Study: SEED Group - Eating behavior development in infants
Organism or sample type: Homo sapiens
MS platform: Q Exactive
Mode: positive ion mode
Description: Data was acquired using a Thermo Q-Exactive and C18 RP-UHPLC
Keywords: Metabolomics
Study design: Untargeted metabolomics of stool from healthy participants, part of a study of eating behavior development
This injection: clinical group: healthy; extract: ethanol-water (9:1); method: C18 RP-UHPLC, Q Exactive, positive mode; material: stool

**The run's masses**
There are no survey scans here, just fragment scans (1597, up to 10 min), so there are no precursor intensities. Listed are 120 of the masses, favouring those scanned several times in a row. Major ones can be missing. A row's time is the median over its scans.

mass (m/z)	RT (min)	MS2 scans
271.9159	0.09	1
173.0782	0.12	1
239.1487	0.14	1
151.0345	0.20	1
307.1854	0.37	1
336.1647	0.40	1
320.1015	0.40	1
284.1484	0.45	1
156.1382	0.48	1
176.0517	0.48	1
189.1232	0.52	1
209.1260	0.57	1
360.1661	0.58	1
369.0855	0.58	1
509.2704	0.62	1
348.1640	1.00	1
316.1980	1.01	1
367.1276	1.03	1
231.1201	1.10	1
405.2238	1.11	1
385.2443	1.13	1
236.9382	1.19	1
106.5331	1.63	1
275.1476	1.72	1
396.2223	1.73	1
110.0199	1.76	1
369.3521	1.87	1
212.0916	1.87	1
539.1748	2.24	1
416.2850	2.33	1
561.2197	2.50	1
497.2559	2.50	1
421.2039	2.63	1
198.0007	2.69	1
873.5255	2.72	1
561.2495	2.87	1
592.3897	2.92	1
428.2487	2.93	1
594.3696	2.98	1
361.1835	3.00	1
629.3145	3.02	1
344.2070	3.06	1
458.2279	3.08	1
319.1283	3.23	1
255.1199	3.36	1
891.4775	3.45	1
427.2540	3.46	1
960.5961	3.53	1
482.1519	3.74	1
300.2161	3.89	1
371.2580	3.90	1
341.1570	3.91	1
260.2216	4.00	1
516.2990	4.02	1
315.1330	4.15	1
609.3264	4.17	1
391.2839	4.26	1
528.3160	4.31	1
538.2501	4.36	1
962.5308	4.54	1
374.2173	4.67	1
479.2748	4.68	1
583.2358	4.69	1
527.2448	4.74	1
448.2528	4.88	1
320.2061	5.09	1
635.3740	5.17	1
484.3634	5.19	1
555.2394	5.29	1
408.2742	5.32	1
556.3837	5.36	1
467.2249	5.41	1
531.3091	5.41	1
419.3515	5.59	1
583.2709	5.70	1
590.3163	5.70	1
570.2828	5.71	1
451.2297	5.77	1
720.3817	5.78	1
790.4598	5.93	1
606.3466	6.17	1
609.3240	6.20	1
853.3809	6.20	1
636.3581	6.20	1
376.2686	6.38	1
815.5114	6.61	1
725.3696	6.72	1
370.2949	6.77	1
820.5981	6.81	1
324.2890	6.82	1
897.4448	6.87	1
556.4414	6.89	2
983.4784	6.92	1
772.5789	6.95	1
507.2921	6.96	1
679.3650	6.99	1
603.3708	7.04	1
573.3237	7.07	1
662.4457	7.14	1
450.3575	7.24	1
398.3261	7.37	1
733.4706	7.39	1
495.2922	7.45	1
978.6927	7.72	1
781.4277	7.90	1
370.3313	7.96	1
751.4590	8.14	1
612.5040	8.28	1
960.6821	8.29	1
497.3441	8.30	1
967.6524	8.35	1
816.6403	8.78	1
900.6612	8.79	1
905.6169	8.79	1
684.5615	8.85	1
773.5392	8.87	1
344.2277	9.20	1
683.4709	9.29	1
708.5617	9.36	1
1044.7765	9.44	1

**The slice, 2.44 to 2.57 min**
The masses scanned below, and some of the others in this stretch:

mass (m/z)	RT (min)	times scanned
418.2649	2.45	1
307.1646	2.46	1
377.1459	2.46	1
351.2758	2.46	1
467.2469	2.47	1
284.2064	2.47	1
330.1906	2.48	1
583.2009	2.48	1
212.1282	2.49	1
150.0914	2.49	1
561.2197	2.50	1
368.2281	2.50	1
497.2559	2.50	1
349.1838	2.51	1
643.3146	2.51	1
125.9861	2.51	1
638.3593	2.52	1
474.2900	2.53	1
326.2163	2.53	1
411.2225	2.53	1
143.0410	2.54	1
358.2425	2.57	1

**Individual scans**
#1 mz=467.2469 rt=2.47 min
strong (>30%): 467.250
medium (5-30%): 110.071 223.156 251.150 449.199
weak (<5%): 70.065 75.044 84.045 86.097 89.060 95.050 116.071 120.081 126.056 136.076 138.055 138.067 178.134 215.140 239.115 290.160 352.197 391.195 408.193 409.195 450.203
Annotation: By mass alone: 116.071 C5H10NO2+, 110.071 C5H8N3+, 86.097 C5H12N+, 70.065 C4H8N+.

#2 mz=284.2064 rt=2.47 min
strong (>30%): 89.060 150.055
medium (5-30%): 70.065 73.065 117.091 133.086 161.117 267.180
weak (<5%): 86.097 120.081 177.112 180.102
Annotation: Ion formula C12H30NO6+; adduct and structure open. Likely class: Organooxygen compounds.
Fragment ions:
- 73.065 C4H9O+
- 89.060 C4H9O2+
- 117.091 C6H13O2+
- 267.180 C12H27O6+ loss of NH3

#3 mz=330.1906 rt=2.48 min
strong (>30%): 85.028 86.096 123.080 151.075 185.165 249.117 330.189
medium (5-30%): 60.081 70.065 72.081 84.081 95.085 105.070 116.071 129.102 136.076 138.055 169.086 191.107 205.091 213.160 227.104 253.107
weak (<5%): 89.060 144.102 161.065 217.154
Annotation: [M+H]+ of CAR 9:2;O2, C16H27NO6 (rule-based lipid annotation).
Fragment ions:
- 60.081 C3H10N+
- 70.065 C4H8N+
- 72.081 C4H10N+
- 84.081 C5H10N+
- 85.028 C4H5O2+
- 86.096 C5H12N+
- 89.060 C4H9O2+
- 95.085 C7H11+
- 105.070 C8H9+
- 116.071 C5H10NO2+
- 123.080 C8H11O+
- 136.076 C8H10NO+
- 138.055 C7H8NO2+
- 144.102 C7H14NO2+
- 151.075 C9H11O2+
- 169.086 C9H13O3+
- 253.107 C13H17O5+
- 330.189 precursor

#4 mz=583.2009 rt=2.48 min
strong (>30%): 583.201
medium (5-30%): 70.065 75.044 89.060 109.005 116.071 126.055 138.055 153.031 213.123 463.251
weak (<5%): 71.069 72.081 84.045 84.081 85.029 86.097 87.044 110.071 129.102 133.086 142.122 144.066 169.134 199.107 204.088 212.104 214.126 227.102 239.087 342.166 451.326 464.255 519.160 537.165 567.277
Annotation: By mass alone: 169.134 C9H17N2O+, 138.055 C7H8NO2+, 129.102 C6H13N2O+, 126.055 C6H8NO2+, 116.071 C5H10NO2+, 110.071 C5H8N3+, 89.060 C4H9O2+, 87.044 C4H7O2+, 86.097 C5H12N+, 85.029 C4H5O2+, 84.081 C5H10N+, 84.045 C4H6NO+, 75.044 C3H7O2+, 72.081 C4H10N+, 70.065 C4H8N+.

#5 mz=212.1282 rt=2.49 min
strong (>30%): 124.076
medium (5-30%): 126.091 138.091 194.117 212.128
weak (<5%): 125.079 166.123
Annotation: Ion formula C11H18NO3+; adduct and structure open.
Fragment ions:
- 124.076 C7H10NO+ loss of C4H8O2
- 126.091 C7H12NO+ loss of C4H6O2
- 138.091 C8H12NO+ loss of C3H6O2
- 166.123 C10H16NO+ loss of CH2O2
- 194.117 C11H16NO2+ loss of H2O
- 212.128 precursor

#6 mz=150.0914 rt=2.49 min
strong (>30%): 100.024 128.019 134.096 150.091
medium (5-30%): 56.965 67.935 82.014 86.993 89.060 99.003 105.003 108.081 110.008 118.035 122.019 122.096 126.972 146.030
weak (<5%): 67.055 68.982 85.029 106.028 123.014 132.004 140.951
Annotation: Best ion formula, uncertain: C9H12NO+. This scan alone may not settle the call. Much of the strong signal is not assigned to this ion.

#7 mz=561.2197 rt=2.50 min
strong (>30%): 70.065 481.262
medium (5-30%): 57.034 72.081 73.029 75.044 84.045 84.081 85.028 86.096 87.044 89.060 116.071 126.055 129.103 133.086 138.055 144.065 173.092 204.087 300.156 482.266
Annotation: Losses from the precursor: SO3 to 481.262. By mass alone: 173.092 C7H13N2O3+, 144.065 C6H10NO3+, 138.055 C7H8NO2+, 129.103 C6H13N2O+, 126.055 C6H8NO2+, 116.071 C5H10NO2+, 89.060 C4H9O2+, 87.044 C4H7O2+, 86.096 C5H12N+, 85.028 C4H5O2+, 84.081 C5H10N+, 84.045 C4H6NO+, 75.044 C3H7O2+, 73.029 C3H5O2+, 72.081 C4H10N+, 70.065 C4H8N+, 57.034 C3H5O+.

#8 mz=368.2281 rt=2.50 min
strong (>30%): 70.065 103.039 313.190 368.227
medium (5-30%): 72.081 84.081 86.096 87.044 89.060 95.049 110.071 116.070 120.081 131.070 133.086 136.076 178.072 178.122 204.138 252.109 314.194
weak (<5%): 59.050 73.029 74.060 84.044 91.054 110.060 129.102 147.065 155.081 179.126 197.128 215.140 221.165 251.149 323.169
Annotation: Best ion formula, uncertain: C16H34NO8+. Another ion of the same compound would help confirm this.
Fragment ions:
- 59.050 C3H7O+
- 70.065 C4H8N+
- 72.081 C4H10N+
- 73.029 C3H5O2+
- 74.060 C3H8NO+
- 84.044 C4H6NO+
- 84.081 C5H10N+
- 86.096 C5H12N+
- 87.044 C4H7O2+
- 89.060 C4H9O2+
- 91.054 C7H7+
- 95.049 C6H7O+
- 103.039 C4H7O3+
- 110.060 C6H8NO+
- 116.070 C5H10NO2+
- 120.081 C8H10N+
- 131.070 C6H11O3+
- 136.076 C8H10NO+
- 147.065 C6H11O4+
- 178.122 C11H16NO+
- 204.138 C13H18NO+
- 251.149 C11H23O6+
- 323.169 C14H27O8+ loss of C2H7N
- 368.227 precursor

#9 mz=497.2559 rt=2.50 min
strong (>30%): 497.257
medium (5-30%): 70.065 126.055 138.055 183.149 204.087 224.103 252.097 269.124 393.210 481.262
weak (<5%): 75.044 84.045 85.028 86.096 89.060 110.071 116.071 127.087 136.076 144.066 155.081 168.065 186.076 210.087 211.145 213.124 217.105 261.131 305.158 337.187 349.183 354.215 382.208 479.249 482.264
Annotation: By mass alone: 168.065 C8H10NO3+, 144.066 C6H10NO3+, 138.055 C7H8NO2+, 136.076 C8H10NO+, 127.087 C6H11N2O+, 126.055 C6H8NO2+, 116.071 C5H10NO2+, 110.071 C5H8N3+, 89.060 C4H9O2+, 86.096 C5H12N+, 85.028 C4H5O2+, 84.045 C4H6NO+, 75.044 C3H7O2+, 70.065 C4H8N+.

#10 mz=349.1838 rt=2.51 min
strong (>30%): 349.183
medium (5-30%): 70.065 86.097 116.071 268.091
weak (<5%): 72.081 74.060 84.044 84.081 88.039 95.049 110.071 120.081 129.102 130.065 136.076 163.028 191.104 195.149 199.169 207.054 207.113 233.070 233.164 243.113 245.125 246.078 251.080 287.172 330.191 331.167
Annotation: By mass alone: 136.076 C8H10NO+, 130.065 C9H8N+, 129.102 C6H13N2O+, 120.081 C8H10N+, 116.071 C5H10NO2+, 110.071 C5H8N3+, 95.049 C6H7O+, 88.039 C3H6NO2+, 86.097 C5H12N+, 84.081 C5H10N+, 84.044 C4H6NO+, 74.060 C3H8NO+, 72.081 C4H10N+, 70.065 C4H8N+.

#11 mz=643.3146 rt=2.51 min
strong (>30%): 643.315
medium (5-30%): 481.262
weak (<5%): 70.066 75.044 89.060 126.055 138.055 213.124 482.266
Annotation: Losses from the precursor: C6H10O5 to 481.262. By mass alone: 138.055 C7H8NO2+, 126.055 C6H8NO2+, 89.060 C4H9O2+, 75.044 C3H7O2+, 70.066 C4H8N+.

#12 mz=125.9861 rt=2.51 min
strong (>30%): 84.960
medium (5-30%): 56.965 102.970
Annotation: Reads as calcium adduct ion (CaC3H4NO2+).

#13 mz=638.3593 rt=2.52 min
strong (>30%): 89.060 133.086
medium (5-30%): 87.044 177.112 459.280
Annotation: C26H56NO16+; most likely C26H52O16 as [M+NH4]+. No structure assigned.
Candidates for C26H52O16 [M+NH4]+, with the chance of each:
- OCCOCCOCCOCCOCCOCCOCCOCCOCCOCCOC1OC(CO)C(O)C(O)C1O (in silico), p=18%
- OCCOCCOCCOCCOCCOCCOCCOCCOCCOCCOCC1OC(O)C(O)C(O)C1O, p=4%
- not listed, p=78%
Fragment ions:
- 87.044 C4H7O2+
- 89.060 C4H9O2+
- 177.112 C8H17O4+
- 459.280 C20H43O11+

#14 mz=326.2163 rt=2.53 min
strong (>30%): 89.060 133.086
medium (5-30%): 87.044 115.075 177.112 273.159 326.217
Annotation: C14H32NO7+; most likely C14H28O7 as [M+NH4]+. No structure assigned.
Candidates, with the chance of each:
- 21-Crown-7, C1COCCOCCOCCOCCOCCOCCO1 as [M+NH4]+, p=45%
- C=COCCOCCOCCOCCOCCOCCO as [M+NH4]+, p=12%
- 2-methyl-1,3,6,9,12,15,18-heptaoxacycloicosane, CC1OCCOCCOCCOCCOCCOCCO1 as [M+NH4]+, p=7%
- NCCOCCOCCOCCOCCOCCOCCO as [M+H]+, p=3%
- not listed, p=33%
Fragment ions:
- 87.044 C4H7O2+
- 89.060 C4H9O2+
- 115.075 C6H11O2+
- 177.112 C8H17O4+
- 326.217 precursor

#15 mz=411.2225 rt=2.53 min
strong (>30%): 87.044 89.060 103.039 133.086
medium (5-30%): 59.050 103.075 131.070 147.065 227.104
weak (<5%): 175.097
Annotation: C18H35O10+; most likely C18H34O10 as [M+H]+. No structure assigned.
Candidates for C18H34O10 [M+H]+, with the chance of each:
- O=C1COCCOCCOCCOCCOCCOCCOCCOCCO1 (in silico), p=15%
- not listed, p=85%
Fragment ions:
- 59.050 C3H7O+
- 87.044 C4H7O2+
- 89.060 C4H9O2+
- 103.039 C4H7O3+
- 103.075 C5H11O2+
- 131.070 C6H11O3+
- 147.065 C6H11O4+
- 175.097 C8H15O4+

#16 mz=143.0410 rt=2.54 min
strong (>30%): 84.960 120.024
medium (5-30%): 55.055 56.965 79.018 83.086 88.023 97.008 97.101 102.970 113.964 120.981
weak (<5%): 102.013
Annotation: No confident match or formula.

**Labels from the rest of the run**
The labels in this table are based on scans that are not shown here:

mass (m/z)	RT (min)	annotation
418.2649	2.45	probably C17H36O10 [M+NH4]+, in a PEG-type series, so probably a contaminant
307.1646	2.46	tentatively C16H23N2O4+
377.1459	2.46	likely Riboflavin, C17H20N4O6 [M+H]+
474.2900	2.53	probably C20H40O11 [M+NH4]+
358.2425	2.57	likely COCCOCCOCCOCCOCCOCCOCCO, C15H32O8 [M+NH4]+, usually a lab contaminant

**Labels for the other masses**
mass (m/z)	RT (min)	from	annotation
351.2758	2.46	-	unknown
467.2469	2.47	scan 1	unknown
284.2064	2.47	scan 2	C12H30NO6+
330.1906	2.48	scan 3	CAR 9:2;O2, C16H27NO6 [M+H]+
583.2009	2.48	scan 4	unknown
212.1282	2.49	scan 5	C11H18NO3+
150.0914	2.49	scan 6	tentatively C9H12NO+ (the spectrum may be mixed)
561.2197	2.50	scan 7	unknown
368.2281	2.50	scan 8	tentatively C16H34NO8+
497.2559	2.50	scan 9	unknown
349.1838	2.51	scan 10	unknown
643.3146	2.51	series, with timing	probably [M+Na]+ of the molecule that gives 638.3593 (C26H52O16), in a PEG-type series, so probably a contaminant
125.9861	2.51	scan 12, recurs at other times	probably a calcium adduct ion (perhaps background, or a peak's tail)
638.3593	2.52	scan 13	probably C26H52O16 [M+NH4]+, in a PEG-type series, so probably a contaminant
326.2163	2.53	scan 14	probably C14H28O7 [M+NH4]+
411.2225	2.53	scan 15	probably C18H34O10 [M+H]+
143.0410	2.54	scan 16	unknown

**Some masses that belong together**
- At 2.52 min, 2 masses probably come from one molecule, C26H52O16, in a PEG-type series, so probably a contaminant: 638.3593 [M+NH4]+ and 643.3146 [M+Na]+.